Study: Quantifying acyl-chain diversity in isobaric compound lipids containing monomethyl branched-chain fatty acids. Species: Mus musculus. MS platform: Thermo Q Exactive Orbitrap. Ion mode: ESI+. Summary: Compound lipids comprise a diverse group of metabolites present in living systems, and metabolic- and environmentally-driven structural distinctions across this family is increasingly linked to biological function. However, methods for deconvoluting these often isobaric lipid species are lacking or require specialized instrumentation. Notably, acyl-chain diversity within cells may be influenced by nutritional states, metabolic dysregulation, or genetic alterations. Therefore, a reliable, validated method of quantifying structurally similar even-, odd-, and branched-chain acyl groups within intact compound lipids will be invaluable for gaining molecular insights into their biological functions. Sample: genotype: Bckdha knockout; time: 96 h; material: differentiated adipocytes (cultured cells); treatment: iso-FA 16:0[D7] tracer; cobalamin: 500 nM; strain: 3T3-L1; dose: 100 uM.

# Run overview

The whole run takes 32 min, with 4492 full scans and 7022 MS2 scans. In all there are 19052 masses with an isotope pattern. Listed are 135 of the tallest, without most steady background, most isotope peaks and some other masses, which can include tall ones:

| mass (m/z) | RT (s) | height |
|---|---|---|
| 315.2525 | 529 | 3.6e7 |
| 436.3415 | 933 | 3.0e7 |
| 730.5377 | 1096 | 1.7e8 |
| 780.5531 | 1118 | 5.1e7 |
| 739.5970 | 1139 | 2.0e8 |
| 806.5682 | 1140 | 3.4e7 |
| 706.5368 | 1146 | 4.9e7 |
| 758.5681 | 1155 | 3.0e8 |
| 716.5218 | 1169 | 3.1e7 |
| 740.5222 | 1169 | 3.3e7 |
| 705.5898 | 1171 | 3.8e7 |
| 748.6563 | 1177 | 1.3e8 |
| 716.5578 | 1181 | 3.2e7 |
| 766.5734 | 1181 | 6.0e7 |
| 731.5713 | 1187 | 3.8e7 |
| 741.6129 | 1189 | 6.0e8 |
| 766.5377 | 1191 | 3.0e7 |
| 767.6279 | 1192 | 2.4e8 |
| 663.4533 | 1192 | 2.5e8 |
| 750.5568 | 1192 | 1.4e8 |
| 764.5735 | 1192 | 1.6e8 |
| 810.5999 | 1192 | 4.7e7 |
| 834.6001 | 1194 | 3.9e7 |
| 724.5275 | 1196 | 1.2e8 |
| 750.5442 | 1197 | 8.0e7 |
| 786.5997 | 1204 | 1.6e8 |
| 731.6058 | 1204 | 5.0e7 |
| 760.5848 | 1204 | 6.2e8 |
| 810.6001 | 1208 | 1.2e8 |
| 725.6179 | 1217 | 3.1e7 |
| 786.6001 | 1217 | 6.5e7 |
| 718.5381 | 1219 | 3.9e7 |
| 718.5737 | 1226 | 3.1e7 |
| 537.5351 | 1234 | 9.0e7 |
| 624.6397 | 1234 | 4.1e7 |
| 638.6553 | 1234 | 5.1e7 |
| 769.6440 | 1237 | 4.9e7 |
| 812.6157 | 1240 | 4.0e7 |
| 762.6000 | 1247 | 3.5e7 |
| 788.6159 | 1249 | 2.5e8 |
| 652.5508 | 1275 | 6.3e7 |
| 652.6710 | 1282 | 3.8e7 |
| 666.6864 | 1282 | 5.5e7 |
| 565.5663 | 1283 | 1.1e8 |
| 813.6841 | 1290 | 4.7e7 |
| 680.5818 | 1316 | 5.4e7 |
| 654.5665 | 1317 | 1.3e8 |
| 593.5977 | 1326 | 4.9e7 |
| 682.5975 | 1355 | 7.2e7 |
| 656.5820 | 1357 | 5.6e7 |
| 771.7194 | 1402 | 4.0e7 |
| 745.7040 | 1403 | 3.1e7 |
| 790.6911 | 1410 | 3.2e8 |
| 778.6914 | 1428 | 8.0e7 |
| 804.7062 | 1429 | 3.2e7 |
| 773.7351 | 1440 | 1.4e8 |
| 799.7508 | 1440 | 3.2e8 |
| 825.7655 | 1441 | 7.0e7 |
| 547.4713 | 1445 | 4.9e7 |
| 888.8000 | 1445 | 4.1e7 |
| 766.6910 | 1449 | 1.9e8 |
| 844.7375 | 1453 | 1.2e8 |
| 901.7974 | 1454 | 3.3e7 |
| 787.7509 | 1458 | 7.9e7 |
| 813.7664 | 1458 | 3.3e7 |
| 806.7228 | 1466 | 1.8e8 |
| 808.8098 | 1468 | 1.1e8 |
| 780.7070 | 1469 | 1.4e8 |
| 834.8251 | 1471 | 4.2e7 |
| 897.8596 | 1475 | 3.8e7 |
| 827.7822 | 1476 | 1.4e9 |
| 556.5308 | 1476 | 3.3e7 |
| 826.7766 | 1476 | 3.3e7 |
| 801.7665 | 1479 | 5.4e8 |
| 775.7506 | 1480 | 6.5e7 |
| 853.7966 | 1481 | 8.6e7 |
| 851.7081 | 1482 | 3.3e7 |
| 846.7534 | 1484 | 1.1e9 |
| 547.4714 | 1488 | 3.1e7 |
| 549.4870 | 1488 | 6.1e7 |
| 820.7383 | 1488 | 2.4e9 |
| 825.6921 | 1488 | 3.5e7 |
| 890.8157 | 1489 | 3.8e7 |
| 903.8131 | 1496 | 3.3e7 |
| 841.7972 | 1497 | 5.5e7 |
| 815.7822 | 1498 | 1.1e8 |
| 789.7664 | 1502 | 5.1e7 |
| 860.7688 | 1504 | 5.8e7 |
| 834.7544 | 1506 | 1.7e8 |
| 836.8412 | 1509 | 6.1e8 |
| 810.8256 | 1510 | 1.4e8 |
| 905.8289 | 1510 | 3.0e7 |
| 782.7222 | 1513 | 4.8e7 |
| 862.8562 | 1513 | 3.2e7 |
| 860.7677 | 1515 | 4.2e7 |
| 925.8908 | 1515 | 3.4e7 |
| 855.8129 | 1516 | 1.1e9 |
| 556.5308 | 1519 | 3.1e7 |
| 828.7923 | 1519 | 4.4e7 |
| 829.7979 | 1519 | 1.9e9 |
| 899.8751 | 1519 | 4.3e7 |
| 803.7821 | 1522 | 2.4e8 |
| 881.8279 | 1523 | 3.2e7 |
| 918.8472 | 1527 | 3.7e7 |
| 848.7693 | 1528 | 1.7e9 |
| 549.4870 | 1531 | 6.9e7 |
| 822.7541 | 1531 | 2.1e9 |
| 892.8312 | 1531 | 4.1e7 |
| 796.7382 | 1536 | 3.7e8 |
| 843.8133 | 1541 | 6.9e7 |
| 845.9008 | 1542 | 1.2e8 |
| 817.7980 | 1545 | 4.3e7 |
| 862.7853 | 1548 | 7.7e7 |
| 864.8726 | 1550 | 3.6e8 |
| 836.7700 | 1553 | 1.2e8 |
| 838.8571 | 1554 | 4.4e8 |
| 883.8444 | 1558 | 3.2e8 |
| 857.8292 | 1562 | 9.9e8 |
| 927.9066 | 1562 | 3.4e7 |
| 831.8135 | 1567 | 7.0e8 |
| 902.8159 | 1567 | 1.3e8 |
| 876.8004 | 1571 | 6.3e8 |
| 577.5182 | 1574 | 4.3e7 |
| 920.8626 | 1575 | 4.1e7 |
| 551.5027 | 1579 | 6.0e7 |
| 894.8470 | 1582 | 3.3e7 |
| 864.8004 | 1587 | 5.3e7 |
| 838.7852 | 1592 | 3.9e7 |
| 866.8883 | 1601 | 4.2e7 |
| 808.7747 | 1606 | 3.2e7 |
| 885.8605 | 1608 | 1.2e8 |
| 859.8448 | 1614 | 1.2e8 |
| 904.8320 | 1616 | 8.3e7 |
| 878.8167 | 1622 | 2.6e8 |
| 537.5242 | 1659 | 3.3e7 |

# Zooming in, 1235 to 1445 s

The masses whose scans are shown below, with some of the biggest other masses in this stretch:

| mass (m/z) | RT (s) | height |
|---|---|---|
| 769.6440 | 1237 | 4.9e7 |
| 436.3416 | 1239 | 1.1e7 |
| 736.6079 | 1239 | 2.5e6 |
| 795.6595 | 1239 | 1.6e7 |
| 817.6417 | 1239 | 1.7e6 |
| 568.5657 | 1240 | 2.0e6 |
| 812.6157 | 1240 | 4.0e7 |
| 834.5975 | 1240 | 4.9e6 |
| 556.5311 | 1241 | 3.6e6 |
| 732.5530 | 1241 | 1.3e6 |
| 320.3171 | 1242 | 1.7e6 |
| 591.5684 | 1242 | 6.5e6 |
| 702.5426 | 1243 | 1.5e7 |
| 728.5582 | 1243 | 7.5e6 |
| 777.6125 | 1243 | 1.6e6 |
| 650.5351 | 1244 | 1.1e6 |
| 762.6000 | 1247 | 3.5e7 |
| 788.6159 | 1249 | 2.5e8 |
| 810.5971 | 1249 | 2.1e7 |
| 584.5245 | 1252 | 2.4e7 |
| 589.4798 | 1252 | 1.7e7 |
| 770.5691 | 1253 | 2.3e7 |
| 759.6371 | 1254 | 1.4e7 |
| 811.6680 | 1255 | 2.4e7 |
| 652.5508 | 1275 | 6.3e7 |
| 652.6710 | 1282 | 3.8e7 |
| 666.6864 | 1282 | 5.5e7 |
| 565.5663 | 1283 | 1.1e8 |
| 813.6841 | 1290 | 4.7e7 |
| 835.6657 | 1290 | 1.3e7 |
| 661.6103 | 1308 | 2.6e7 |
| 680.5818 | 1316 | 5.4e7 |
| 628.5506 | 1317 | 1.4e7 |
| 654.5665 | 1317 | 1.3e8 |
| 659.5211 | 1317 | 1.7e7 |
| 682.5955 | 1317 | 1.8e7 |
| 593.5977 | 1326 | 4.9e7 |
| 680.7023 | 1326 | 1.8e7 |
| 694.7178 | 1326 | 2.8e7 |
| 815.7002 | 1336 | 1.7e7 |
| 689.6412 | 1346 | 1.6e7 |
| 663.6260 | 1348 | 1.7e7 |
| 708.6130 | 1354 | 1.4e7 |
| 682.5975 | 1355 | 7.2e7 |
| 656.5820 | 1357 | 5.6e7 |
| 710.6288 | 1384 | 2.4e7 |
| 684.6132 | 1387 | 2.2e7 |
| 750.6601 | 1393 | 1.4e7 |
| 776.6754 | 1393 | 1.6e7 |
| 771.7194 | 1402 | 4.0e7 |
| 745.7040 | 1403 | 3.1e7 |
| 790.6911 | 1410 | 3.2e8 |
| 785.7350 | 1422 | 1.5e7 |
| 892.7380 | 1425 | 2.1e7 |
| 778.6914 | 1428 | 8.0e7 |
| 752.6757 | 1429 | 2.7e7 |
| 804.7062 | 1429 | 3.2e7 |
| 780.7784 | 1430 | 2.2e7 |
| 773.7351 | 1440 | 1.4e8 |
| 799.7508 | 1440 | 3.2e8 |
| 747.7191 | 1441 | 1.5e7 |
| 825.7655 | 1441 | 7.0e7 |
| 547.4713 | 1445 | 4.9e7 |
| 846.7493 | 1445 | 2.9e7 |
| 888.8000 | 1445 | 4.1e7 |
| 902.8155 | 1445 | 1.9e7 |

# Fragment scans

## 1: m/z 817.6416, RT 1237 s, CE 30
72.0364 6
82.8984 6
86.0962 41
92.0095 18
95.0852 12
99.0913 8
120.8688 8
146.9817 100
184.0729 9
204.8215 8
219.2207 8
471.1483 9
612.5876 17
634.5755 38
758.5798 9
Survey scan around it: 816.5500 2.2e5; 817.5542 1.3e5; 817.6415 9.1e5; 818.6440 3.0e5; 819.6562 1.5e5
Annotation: Tentative composition C45H90N2O8P+. This scan alone may not settle the call.

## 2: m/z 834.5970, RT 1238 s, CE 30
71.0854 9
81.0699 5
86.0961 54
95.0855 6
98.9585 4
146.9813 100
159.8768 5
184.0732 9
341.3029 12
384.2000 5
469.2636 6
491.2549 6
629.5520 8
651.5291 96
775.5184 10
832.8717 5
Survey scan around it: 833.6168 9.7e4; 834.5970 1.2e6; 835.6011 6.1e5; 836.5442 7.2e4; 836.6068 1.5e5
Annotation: C46H86NNaO8P+; most likely C46H86NO8P as [M+Na]+. No structure assigned. Estimated probability 0.80.
Fragment ions:
146.9813 C2H5NaO4P+
95.0855 C7H11+
86.0961 C5H12N+
81.0699 C6H9+
71.0854 C5H11+

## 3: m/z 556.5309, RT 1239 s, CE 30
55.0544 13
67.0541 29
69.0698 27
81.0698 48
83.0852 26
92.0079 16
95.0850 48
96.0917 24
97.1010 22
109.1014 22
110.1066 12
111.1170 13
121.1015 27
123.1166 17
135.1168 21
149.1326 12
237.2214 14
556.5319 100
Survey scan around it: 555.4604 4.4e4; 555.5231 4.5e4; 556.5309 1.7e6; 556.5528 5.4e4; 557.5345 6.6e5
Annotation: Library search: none. Candidate ion formulas, none certain: C34H70NO4+, score 0.52. Assuming C34H70NO4+: peaks explained: 237.2214 C16H29O+, 149.1326 C11H17+, 135.1168 C10H15+, 123.1166 C9H15+, 121.1015 C9H13+, 111.1170 C8H15+, 109.1014 C8H13+, 97.1010 C7H13+, 95.0850 C7H11+, 83.0852 C6H11+, 81.0698 C6H9+, 69.0698 C5H9+, 67.0541 C5H7+, 55.0544 C4H7+.

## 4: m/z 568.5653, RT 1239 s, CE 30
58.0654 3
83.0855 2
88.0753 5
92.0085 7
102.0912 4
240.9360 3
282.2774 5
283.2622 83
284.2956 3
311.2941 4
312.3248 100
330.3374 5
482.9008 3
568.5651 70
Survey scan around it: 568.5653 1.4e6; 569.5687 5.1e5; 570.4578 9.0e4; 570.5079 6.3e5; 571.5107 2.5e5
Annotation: Ion formula C36H74NO3+; adduct and structure open. Estimated probability 1.00. Likely class: Fatty Acyls.
Fragment ions:
568.5651 C36H74NO3+ precursor
312.3248 C20H42NO+
283.2622 C18H35O2+

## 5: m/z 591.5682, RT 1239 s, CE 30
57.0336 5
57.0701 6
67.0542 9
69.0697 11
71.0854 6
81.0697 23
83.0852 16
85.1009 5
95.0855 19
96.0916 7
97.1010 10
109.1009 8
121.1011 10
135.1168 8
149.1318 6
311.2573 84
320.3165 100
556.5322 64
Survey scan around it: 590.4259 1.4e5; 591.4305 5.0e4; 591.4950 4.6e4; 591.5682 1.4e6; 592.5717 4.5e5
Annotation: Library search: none. No formula scored well. Small ions: 149.1318 C11H17+, 135.1168 C10H15+, 121.1011 C9H13+, 109.1009 C8H13+, 97.1010 C7H13+, 95.0855 C7H11+, 85.1009 C6H13+, 83.0852 C6H11+, 81.0697 C6H9+, 71.0854 C5H11+, 69.0697 C5H9+, 67.0542 C5H7+, 57.0701 C4H9+, 57.0336 C3H5O+.

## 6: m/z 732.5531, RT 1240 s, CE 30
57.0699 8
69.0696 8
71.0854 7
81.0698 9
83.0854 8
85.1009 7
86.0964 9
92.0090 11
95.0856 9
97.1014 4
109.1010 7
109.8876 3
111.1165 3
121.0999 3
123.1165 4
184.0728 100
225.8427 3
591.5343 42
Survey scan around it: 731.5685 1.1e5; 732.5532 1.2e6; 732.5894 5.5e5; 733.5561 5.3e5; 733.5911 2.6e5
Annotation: Ion formula C40H79NO8P+; adduct and structure open. Estimated probability 1.00.
Fragment ions:
591.5343 C38H71O4+
184.0728 C5H15NO4P+
109.1010 C8H13+
97.1014 C7H13+
95.0856 C7H11+
86.0964 C5H12N+
85.1009 C6H13+
83.0854 C6H11+
81.0698 C6H9+
71.0854 C5H11+
69.0696 C5H9+
57.0699 C4H9+

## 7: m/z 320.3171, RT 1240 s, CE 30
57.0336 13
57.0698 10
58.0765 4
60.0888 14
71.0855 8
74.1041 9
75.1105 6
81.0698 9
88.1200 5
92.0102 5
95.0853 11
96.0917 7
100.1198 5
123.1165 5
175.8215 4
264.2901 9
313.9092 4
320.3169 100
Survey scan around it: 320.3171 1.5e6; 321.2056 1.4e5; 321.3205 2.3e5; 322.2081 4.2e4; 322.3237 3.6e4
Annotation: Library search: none. No formula scored well. Small ions: 95.0853 C7H11+, 81.0698 C6H9+, 71.0855 C5H11+, 57.0698 C4H9+, 57.0336 C3H5O+.

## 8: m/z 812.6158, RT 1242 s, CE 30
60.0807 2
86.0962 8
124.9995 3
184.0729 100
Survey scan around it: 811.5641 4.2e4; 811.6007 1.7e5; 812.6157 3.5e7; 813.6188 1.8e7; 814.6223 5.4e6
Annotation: Comes out with scan 2, and together they fit one molecule, C46H86NO8P, as [M+Na]+ there and [M+H]+ here. [M+H]+ of PC 38:3, C46H86NO8P. Estimated probability 0.98.
Fragment ions:
184.0729 C5H15NO4P+
86.0962 C5H12N+

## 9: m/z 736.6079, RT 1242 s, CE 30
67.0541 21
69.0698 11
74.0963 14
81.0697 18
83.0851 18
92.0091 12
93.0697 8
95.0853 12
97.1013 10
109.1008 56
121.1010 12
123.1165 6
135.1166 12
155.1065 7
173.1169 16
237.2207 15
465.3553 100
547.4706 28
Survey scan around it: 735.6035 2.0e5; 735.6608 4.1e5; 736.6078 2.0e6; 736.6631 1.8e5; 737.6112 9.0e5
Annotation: Ion formula C44H82NO7+; adduct and structure open. Estimated probability 0.93.
Fragment ions:
547.4706 C35H63O4+
465.3553 C28H49O5+
237.2207 C16H29O+
173.1169 C9H17O3+
155.1065 C9H15O2+
135.1166 C10H15+
123.1165 C9H15+
121.1010 C9H13+
109.1008 C8H13+
97.1013 C7H13+
95.0853 C7H11+
93.0697 C7H9+
83.0851 C6H11+
81.0697 C6H9+
69.0698 C5H9+
67.0541 C5H7+

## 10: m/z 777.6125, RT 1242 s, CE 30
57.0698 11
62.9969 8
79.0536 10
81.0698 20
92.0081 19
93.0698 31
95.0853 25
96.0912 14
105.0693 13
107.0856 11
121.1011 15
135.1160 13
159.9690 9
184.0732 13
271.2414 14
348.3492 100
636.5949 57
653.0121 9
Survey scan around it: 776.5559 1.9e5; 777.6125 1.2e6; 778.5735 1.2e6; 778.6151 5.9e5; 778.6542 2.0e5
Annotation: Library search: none. No formula scored well. Small ions: 135.1160 C10H15+, 121.1011 C9H13+, 107.0856 C8H11+, 105.0693 C8H9+, 95.0853 C7H11+, 93.0698 C7H9+, 81.0698 C6H9+, 79.0536 C6H7+, 57.0698 C4H9+.

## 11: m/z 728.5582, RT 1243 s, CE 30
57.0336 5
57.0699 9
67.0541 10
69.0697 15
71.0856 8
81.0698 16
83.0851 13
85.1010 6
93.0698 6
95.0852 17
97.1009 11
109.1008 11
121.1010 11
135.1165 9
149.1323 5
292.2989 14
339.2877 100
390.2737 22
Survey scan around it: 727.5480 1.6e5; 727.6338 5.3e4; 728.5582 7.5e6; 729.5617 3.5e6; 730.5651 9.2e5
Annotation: C41H79NO7P+; most likely C41H78NO7P as [M+H]+. No structure assigned. Estimated probability 0.81.
Fragment ions:
339.2877 C21H39O3+
292.2989 C20H38N+
149.1323 C11H17+
135.1165 C10H15+
121.1010 C9H13+
109.1008 C8H13+
97.1009 C7H13+
95.0852 C7H11+
93.0698 C7H9+
85.1010 C6H13+
83.0851 C6H11+
81.0698 C6H9+
71.0856 C5H11+
69.0697 C5H9+
67.0541 C5H7+
57.0699 C4H9+
57.0336 C3H5O+

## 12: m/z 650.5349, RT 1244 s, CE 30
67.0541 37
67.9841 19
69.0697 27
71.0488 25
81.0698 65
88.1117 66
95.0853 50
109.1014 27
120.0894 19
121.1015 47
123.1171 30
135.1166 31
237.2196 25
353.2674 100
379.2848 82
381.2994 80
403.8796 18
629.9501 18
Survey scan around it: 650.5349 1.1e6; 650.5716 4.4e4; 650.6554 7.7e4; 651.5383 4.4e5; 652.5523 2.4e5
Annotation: Ion formula C39H72NO6+; adduct and structure open. Estimated probability 0.96. Likely class: Glycerolipids.
Fragment ions:
381.2994 C23H41O4+
353.2674 C21H37O4+
135.1166 C10H15+
123.1171 C9H15+
121.1015 C9H13+
109.1014 C8H13+
95.0853 C7H11+
81.0698 C6H9+
71.0488 C4H7O+
69.0697 C5H9+
67.0541 C5H7+

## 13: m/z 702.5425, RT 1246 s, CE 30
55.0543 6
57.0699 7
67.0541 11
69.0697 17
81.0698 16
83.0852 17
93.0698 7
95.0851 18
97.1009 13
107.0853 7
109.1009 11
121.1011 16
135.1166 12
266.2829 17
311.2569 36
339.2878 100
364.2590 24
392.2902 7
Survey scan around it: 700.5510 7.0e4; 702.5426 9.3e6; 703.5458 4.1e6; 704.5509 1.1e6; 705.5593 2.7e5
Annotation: Ion formula C39H77NO7P+; adduct and structure open. Estimated probability 0.99.
Fragment ions:
392.2902 C20H43NO4P+
364.2590 C18H39NO4P+
339.2878 C21H39O3+
311.2569 C19H35O3+
266.2829 C18H36N+
135.1166 C10H15+
121.1011 C9H13+
109.1009 C8H13+
107.0853 C8H11+
97.1009 C7H13+
95.0851 C7H11+
93.0698 C7H9+
83.0852 C6H11+
81.0698 C6H9+
69.0697 C5H9+
67.0541 C5H7+
57.0699 C4H9+
55.0543 C4H7+

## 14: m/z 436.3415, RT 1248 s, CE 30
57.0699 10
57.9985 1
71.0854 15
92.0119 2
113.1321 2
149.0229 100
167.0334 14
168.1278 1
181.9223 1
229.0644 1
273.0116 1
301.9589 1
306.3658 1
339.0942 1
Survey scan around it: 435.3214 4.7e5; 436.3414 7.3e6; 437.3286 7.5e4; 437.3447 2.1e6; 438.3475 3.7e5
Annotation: C26H46NO4+; most likely C26H42O4 as [M+NH4]+. No structure assigned. Estimated probability 0.93. Likely class: Benzene and substituted derivatives.
Fragment ions:
167.0334 C8H7O4+
149.0229 C8H5O3+
71.0854 C5H11+
57.0699 C4H9+
Candidates for C26H42O4 [M+NH4]+, with the chance of each:
Dinonyl phthalate, CCCCCCCCCOC(=O)c1ccccc1C(=O)OCCCCCCCCC 0.11
Octyl decyl phthalate, CCCCCCCCCCOC(=O)c1ccccc1C(=O)OCCCCCCCC 0.05
1-O-heptyl 2-O-undecyl benzene-1,2-dicarboxylate, CCCCCCCCCCCOC(=O)c1ccccc1C(=O)OCCCCCCC 0.04
bis(2-ethylheptyl) benzene-1,2-dicarboxylate, CCCCCC(CC)COC(=O)c1ccccc1C(=O)OCC(CC)CCCCC 0.03
none of these 0.77

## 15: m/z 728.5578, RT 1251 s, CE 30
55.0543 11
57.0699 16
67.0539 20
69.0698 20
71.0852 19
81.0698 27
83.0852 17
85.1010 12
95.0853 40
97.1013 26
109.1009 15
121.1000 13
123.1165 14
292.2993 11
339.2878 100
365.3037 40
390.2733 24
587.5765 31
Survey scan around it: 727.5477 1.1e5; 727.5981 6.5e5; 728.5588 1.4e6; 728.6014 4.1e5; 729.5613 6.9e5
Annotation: Ion formula C41H79NO7P+; adduct and structure open. Estimated probability 1.00.
Fragment ions:
587.5765 C40H75O2+
365.3037 C23H41O3+
339.2878 C21H39O3+
292.2993 C20H38N+
123.1165 C9H15+
121.1000 C9H13+
109.1009 C8H13+
97.1013 C7H13+
95.0853 C7H11+
85.1010 C6H13+
83.0852 C6H11+
81.0698 C6H9+
71.0852 C5H11+
69.0698 C5H9+
67.0539 C5H7+
57.0699 C4H9+
55.0543 C4H7+

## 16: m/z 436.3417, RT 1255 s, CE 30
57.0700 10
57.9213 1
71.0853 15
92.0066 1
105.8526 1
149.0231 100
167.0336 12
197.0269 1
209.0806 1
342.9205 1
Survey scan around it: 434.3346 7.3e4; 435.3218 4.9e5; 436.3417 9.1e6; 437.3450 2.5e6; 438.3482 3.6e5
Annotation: C26H46NO4+; most likely C26H42O4 as [M+NH4]+. No structure assigned. Estimated probability 0.93. Likely class: Benzene and substituted derivatives.
Fragment ions:
167.0336 C8H7O4+
149.0231 C8H5O3+
71.0853 C5H11+
57.0700 C4H9+
Candidates for C26H42O4 [M+NH4]+, with the chance of each:
Dinonyl phthalate, CCCCCCCCCOC(=O)c1ccccc1C(=O)OCCCCCCCCC 0.11
Octyl decyl phthalate, CCCCCCCCCCOC(=O)c1ccccc1C(=O)OCCCCCCCC 0.05
1-O-heptyl 2-O-undecyl benzene-1,2-dicarboxylate, CCCCCCCCCCCOC(=O)c1ccccc1C(=O)OCCCCCCC 0.04
bis(2-ethylheptyl) benzene-1,2-dicarboxylate, CCCCCC(CC)COC(=O)c1ccccc1C(=O)OCC(CC)CCCCC 0.03
none of these 0.77

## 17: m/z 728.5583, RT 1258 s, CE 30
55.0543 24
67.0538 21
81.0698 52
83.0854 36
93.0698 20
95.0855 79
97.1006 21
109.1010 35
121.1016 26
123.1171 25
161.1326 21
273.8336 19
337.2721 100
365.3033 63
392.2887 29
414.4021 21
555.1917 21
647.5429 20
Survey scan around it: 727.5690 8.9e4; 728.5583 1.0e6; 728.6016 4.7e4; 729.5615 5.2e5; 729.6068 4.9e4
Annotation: Ion formula C41H79NO7P+; adduct and structure open. Estimated probability 1.00. Likely class: Glycerophospholipids.
Fragment ions:
365.3033 C23H41O3+
337.2721 C21H37O3+
161.1326 C12H17+
123.1171 C9H15+
121.1016 C9H13+
109.1010 C8H13+
97.1006 C7H13+
95.0855 C7H11+
93.0698 C7H9+
83.0854 C6H11+
81.0698 C6H9+
67.0538 C5H7+
55.0543 C4H7+

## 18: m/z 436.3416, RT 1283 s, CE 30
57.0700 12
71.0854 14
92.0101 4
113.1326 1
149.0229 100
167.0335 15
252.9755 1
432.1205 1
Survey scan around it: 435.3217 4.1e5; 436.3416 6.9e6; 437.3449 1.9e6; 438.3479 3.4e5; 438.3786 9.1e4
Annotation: C26H46NO4+; most likely C26H42O4 as [M+NH4]+. No structure assigned. Estimated probability 0.93. Likely class: Benzene and substituted derivatives.
Fragment ions:
167.0335 C8H7O4+
149.0229 C8H5O3+
71.0854 C5H11+
57.0700 C4H9+
Candidates for C26H42O4 [M+NH4]+, with the chance of each:
Dinonyl phthalate, CCCCCCCCCOC(=O)c1ccccc1C(=O)OCCCCCCCCC 0.11
Octyl decyl phthalate, CCCCCCCCCCOC(=O)c1ccccc1C(=O)OCCCCCCCC 0.05
1-O-heptyl 2-O-undecyl benzene-1,2-dicarboxylate, CCCCCCCCCCCOC(=O)c1ccccc1C(=O)OCCCCCCC 0.04
bis(2-ethylheptyl) benzene-1,2-dicarboxylate, CCCCCC(CC)COC(=O)c1ccccc1C(=O)OCC(CC)CCCCC 0.03
none of these 0.77

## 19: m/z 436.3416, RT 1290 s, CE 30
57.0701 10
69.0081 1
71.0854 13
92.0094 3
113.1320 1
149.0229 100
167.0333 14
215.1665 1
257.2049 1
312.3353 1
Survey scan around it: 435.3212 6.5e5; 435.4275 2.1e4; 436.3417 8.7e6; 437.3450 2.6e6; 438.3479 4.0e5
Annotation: C26H46NO4+; most likely C26H42O4 as [M+NH4]+. No structure assigned. Estimated probability 0.93.
Fragment ions:
167.0333 C8H7O4+
149.0229 C8H5O3+
71.0854 C5H11+
57.0701 C4H9+
Candidates for C26H42O4 [M+NH4]+, with the chance of each:
Dinonyl phthalate, CCCCCCCCCOC(=O)c1ccccc1C(=O)OCCCCCCCCC 0.11
Octyl decyl phthalate, CCCCCCCCCCOC(=O)c1ccccc1C(=O)OCCCCCCCC 0.05
1-O-heptyl 2-O-undecyl benzene-1,2-dicarboxylate, CCCCCCCCCCCOC(=O)c1ccccc1C(=O)OCCCCCCC 0.04
bis(2-ethylheptyl) benzene-1,2-dicarboxylate, CCCCCC(CC)COC(=O)c1ccccc1C(=O)OCC(CC)CCCCC 0.03
none of these 0.77

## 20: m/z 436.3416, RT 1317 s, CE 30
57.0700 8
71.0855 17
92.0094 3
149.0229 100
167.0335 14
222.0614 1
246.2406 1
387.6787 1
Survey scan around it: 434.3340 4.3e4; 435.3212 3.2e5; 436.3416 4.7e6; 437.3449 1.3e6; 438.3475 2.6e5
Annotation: C26H46NO4+; most likely C26H42O4 as [M+NH4]+. No structure assigned. Estimated probability 0.93.
Fragment ions:
167.0335 C8H7O4+
149.0229 C8H5O3+
71.0855 C5H11+
57.0700 C4H9+
Candidates for C26H42O4 [M+NH4]+, with the chance of each:
Dinonyl phthalate, CCCCCCCCCOC(=O)c1ccccc1C(=O)OCCCCCCCCC 0.11
Octyl decyl phthalate, CCCCCCCCCCOC(=O)c1ccccc1C(=O)OCCCCCCCC 0.05
1-O-heptyl 2-O-undecyl benzene-1,2-dicarboxylate, CCCCCCCCCCCOC(=O)c1ccccc1C(=O)OCCCCCCC 0.04
bis(2-ethylheptyl) benzene-1,2-dicarboxylate, CCCCCC(CC)COC(=O)c1ccccc1C(=O)OCC(CC)CCCCC 0.03
none of these 0.77

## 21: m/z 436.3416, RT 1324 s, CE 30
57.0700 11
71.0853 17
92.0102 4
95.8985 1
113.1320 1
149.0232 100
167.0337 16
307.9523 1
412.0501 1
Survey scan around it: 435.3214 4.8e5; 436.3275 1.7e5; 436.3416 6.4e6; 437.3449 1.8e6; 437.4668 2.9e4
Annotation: C26H46NO4+; most likely C26H42O4 as [M+NH4]+. No structure assigned. Estimated probability 0.93.
Fragment ions:
167.0337 C8H7O4+
149.0232 C8H5O3+
71.0853 C5H11+
57.0700 C4H9+
Candidates for C26H42O4 [M+NH4]+, with the chance of each:
Dinonyl phthalate, CCCCCCCCCOC(=O)c1ccccc1C(=O)OCCCCCCCCC 0.11
Octyl decyl phthalate, CCCCCCCCCCOC(=O)c1ccccc1C(=O)OCCCCCCCC 0.05
1-O-heptyl 2-O-undecyl benzene-1,2-dicarboxylate, CCCCCCCCCCCOC(=O)c1ccccc1C(=O)OCCCCCCC 0.04
bis(2-ethylheptyl) benzene-1,2-dicarboxylate, CCCCCC(CC)COC(=O)c1ccccc1C(=O)OCC(CC)CCCCC 0.03
none of these 0.77

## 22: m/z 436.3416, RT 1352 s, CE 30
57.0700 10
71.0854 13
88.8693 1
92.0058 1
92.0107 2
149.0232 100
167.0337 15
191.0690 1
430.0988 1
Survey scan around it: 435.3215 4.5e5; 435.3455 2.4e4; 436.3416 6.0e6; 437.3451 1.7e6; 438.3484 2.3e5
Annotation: C26H46NO4+; most likely C26H42O4 as [M+NH4]+. No structure assigned. Estimated probability 0.93.
Fragment ions:
167.0337 C8H7O4+
149.0232 C8H5O3+
71.0854 C5H11+
57.0700 C4H9+
Candidates for C26H42O4 [M+NH4]+, with the chance of each:
Dinonyl phthalate, CCCCCCCCCOC(=O)c1ccccc1C(=O)OCCCCCCCCC 0.11
Octyl decyl phthalate, CCCCCCCCCCOC(=O)c1ccccc1C(=O)OCCCCCCCC 0.05
1-O-heptyl 2-O-undecyl benzene-1,2-dicarboxylate, CCCCCCCCCCCOC(=O)c1ccccc1C(=O)OCCCCCCC 0.04
bis(2-ethylheptyl) benzene-1,2-dicarboxylate, CCCCCC(CC)COC(=O)c1ccccc1C(=O)OCC(CC)CCCCC 0.03
none of these 0.77

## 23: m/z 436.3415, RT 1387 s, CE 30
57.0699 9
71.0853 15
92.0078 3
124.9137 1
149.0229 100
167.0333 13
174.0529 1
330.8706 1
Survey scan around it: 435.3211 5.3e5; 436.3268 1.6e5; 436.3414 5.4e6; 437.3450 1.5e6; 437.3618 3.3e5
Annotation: C26H46NO4+; most likely C26H42O4 as [M+NH4]+. No structure assigned. Estimated probability 0.93.
Fragment ions:
167.0333 C8H7O4+
149.0229 C8H5O3+
71.0853 C5H11+
57.0699 C4H9+
Candidates for C26H42O4 [M+NH4]+, with the chance of each:
Dinonyl phthalate, CCCCCCCCCOC(=O)c1ccccc1C(=O)OCCCCCCCCC 0.11
Octyl decyl phthalate, CCCCCCCCCCOC(=O)c1ccccc1C(=O)OCCCCCCCC 0.05
1-O-heptyl 2-O-undecyl benzene-1,2-dicarboxylate, CCCCCCCCCCCOC(=O)c1ccccc1C(=O)OCCCCCCC 0.04
bis(2-ethylheptyl) benzene-1,2-dicarboxylate, CCCCCC(CC)COC(=O)c1ccccc1C(=O)OCC(CC)CCCCC 0.03
none of these 0.77

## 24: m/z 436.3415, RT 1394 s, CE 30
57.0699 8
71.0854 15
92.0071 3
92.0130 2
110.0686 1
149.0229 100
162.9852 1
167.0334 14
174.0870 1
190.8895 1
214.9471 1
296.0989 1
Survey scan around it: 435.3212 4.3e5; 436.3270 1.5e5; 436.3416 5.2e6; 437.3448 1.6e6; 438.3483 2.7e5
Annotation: C26H46NO4+; most likely C26H42O4 as [M+NH4]+. No structure assigned. Estimated probability 0.93. Likely class: Benzene and substituted derivatives.
Fragment ions:
167.0334 C8H7O4+
149.0229 C8H5O3+
71.0854 C5H11+
57.0699 C4H9+
Candidates for C26H42O4 [M+NH4]+, with the chance of each:
Dinonyl phthalate, CCCCCCCCCOC(=O)c1ccccc1C(=O)OCCCCCCCCC 0.11
Octyl decyl phthalate, CCCCCCCCCCOC(=O)c1ccccc1C(=O)OCCCCCCCC 0.05
1-O-heptyl 2-O-undecyl benzene-1,2-dicarboxylate, CCCCCCCCCCCOC(=O)c1ccccc1C(=O)OCCCCCCC 0.04
bis(2-ethylheptyl) benzene-1,2-dicarboxylate, CCCCCC(CC)COC(=O)c1ccccc1C(=O)OCC(CC)CCCCC 0.03
none of these 0.77

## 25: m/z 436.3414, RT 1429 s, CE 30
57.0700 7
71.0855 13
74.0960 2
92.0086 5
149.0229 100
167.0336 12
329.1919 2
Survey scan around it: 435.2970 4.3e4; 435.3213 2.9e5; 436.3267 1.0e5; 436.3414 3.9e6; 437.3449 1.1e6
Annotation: C26H46NO4+; most likely C26H42O4 as [M+NH4]+. No structure assigned. Estimated probability 0.93.
Fragment ions:
167.0336 C8H7O4+
149.0229 C8H5O3+
71.0855 C5H11+
57.0700 C4H9+
Candidates for C26H42O4 [M+NH4]+, with the chance of each:
Dinonyl phthalate, CCCCCCCCCOC(=O)c1ccccc1C(=O)OCCCCCCCCC 0.11
Octyl decyl phthalate, CCCCCCCCCCOC(=O)c1ccccc1C(=O)OCCCCCCCC 0.05
1-O-heptyl 2-O-undecyl benzene-1,2-dicarboxylate, CCCCCCCCCCCOC(=O)c1ccccc1C(=O)OCCCCCCC 0.04
bis(2-ethylheptyl) benzene-1,2-dicarboxylate, CCCCCC(CC)COC(=O)c1ccccc1C(=O)OCC(CC)CCCCC 0.03
none of these 0.77

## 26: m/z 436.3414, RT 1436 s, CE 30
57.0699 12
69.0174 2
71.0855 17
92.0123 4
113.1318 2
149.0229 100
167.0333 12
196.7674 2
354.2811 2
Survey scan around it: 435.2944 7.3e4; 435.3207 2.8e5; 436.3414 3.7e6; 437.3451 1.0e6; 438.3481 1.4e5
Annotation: C26H46NO4+; most likely C26H42O4 as [M+NH4]+. No structure assigned. Estimated probability 0.93.
Fragment ions:
167.0333 C8H7O4+
149.0229 C8H5O3+
71.0855 C5H11+
57.0699 C4H9+
Candidates for C26H42O4 [M+NH4]+, with the chance of each:
Dinonyl phthalate, CCCCCCCCCOC(=O)c1ccccc1C(=O)OCCCCCCCCC 0.11
Octyl decyl phthalate, CCCCCCCCCCOC(=O)c1ccccc1C(=O)OCCCCCCCC 0.05
1-O-heptyl 2-O-undecyl benzene-1,2-dicarboxylate, CCCCCCCCCCCOC(=O)c1ccccc1C(=O)OCCCCCCC 0.04
bis(2-ethylheptyl) benzene-1,2-dicarboxylate, CCCCCC(CC)COC(=O)c1ccccc1C(=O)OCC(CC)CCCCC 0.03
none of these 0.77

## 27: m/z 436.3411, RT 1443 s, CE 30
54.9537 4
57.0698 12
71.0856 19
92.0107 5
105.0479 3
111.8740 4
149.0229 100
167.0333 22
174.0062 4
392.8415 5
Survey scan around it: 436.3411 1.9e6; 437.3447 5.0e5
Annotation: C26H46NO4+; most likely C26H42O4 as [M+NH4]+. No structure assigned. Estimated probability 0.92.
Fragment ions:
167.0333 C8H7O4+
149.0229 C8H5O3+
71.0856 C5H11+
57.0698 C4H9+
Candidates for C26H42O4 [M+NH4]+, with the chance of each:
Dinonyl phthalate, CCCCCCCCCOC(=O)c1ccccc1C(=O)OCCCCCCCCC 0.11
Octyl decyl phthalate, CCCCCCCCCCOC(=O)c1ccccc1C(=O)OCCCCCCCC 0.05
1-O-heptyl 2-O-undecyl benzene-1,2-dicarboxylate, CCCCCCCCCCCOC(=O)c1ccccc1C(=O)OCCCCCCC 0.04
bis(2-ethylheptyl) benzene-1,2-dicarboxylate, CCCCCC(CC)COC(=O)c1ccccc1C(=O)OCC(CC)CCCCC 0.03
none of these 0.77

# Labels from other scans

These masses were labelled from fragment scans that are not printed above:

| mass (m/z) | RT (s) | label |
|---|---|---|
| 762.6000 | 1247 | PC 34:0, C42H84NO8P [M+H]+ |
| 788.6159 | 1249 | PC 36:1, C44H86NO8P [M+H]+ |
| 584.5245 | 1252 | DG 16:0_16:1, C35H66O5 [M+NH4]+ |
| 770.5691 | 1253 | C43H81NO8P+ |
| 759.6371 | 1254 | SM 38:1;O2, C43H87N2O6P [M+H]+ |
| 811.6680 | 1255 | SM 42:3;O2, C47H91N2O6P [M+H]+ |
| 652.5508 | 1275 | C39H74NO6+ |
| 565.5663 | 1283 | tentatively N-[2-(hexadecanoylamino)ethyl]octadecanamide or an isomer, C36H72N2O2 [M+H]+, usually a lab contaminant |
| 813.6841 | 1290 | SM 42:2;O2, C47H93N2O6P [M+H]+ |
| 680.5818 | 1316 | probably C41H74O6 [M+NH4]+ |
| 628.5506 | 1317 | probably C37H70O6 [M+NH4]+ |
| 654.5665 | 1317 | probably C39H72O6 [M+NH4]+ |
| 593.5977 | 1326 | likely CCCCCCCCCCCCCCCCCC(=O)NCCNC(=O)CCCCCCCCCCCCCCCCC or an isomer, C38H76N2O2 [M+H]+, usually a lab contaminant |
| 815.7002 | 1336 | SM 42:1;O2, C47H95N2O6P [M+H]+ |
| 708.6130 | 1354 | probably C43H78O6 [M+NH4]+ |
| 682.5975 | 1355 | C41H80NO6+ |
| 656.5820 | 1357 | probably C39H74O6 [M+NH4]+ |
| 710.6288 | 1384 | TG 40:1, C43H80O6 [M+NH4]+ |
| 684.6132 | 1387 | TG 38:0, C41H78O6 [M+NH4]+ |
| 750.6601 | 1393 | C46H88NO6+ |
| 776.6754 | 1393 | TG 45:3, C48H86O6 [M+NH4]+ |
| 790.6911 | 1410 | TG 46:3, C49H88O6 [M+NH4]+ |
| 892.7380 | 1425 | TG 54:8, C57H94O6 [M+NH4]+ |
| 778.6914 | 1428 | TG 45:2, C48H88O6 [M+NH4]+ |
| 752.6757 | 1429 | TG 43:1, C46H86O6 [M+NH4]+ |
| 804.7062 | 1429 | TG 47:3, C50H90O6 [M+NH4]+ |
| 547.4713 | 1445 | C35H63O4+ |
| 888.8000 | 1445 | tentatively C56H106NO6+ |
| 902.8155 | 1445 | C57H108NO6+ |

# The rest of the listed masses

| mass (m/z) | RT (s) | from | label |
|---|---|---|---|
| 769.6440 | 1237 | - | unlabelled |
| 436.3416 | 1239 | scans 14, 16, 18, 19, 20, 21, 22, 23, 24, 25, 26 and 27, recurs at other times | probably C26H42O4 [M+NH4]+ (perhaps background, or a peak's tail) |
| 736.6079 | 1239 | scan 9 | C44H82NO7+ |
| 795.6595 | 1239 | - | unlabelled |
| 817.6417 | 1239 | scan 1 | tentatively C45H90N2O8P+ |
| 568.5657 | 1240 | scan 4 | C36H74NO3+ |
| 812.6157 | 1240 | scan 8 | PC 38:3, C46H86NO8P [M+H]+ |
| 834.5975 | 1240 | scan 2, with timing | probably [M+Na]+ of the molecule that gives 812.6157 (PC 38:3) |
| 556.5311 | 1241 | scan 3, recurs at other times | unlabelled (perhaps background, or a peak's tail) |
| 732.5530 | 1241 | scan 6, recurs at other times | C40H79NO8P+ (perhaps background, or a peak's tail) |
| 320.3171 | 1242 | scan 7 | unlabelled |
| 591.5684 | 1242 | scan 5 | unlabelled |
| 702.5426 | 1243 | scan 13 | C39H77NO7P+ |
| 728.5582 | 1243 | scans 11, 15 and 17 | probably C41H78NO7P [M+H]+ |
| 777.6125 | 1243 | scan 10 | unlabelled |
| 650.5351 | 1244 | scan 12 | C39H72NO6+ |
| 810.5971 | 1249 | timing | probably [M+Na]+ of the molecule that gives 788.6159 (PC 36:1) |
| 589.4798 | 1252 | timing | probably [M+Na]+ of the molecule that gives 584.5245 (DG 16:0_16:1) |
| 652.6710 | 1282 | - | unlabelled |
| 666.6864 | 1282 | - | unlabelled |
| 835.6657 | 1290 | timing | probably [M+Na]+ of the molecule that gives 813.6841 (SM 42:2;O2) |
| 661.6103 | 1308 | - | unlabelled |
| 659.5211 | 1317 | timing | probably [M+Na]+ of the molecule that gives 654.5665 (C39H72O6) |
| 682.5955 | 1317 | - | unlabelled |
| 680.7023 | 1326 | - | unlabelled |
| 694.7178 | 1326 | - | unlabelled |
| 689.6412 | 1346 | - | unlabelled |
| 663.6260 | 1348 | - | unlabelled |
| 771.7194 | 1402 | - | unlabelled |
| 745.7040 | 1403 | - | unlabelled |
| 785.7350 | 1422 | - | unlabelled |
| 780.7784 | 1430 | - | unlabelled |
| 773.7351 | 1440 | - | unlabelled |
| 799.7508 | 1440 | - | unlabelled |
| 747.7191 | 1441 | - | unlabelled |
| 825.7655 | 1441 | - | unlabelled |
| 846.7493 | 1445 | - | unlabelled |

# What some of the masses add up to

- At 1240 s, 2 masses probably come from one molecule, PC 38:3 (C46H86NO8P): 812.6157 [M+H]+ and 834.5975 [M+Na]+.
- At 1249 s, 2 masses probably come from one molecule, PC 36:1 (C44H86NO8P): 788.6159 [M+H]+ and 810.5971 [M+Na]+.
- At 1252 s, 2 masses probably come from one molecule, DG 16:0_16:1 (C35H66O5): 584.5245 [M+NH4]+ and 589.4798 [M+Na]+.
- At 1290 s, 2 masses probably come from one molecule, SM 42:2;O2 (C47H93N2O6P): 813.6841 [M+H]+ and 835.6657 [M+Na]+.
- At 1317 s, 2 masses probably come from one molecule, C39H72O6: 654.5665 [M+NH4]+ and 659.5211 [M+Na]+.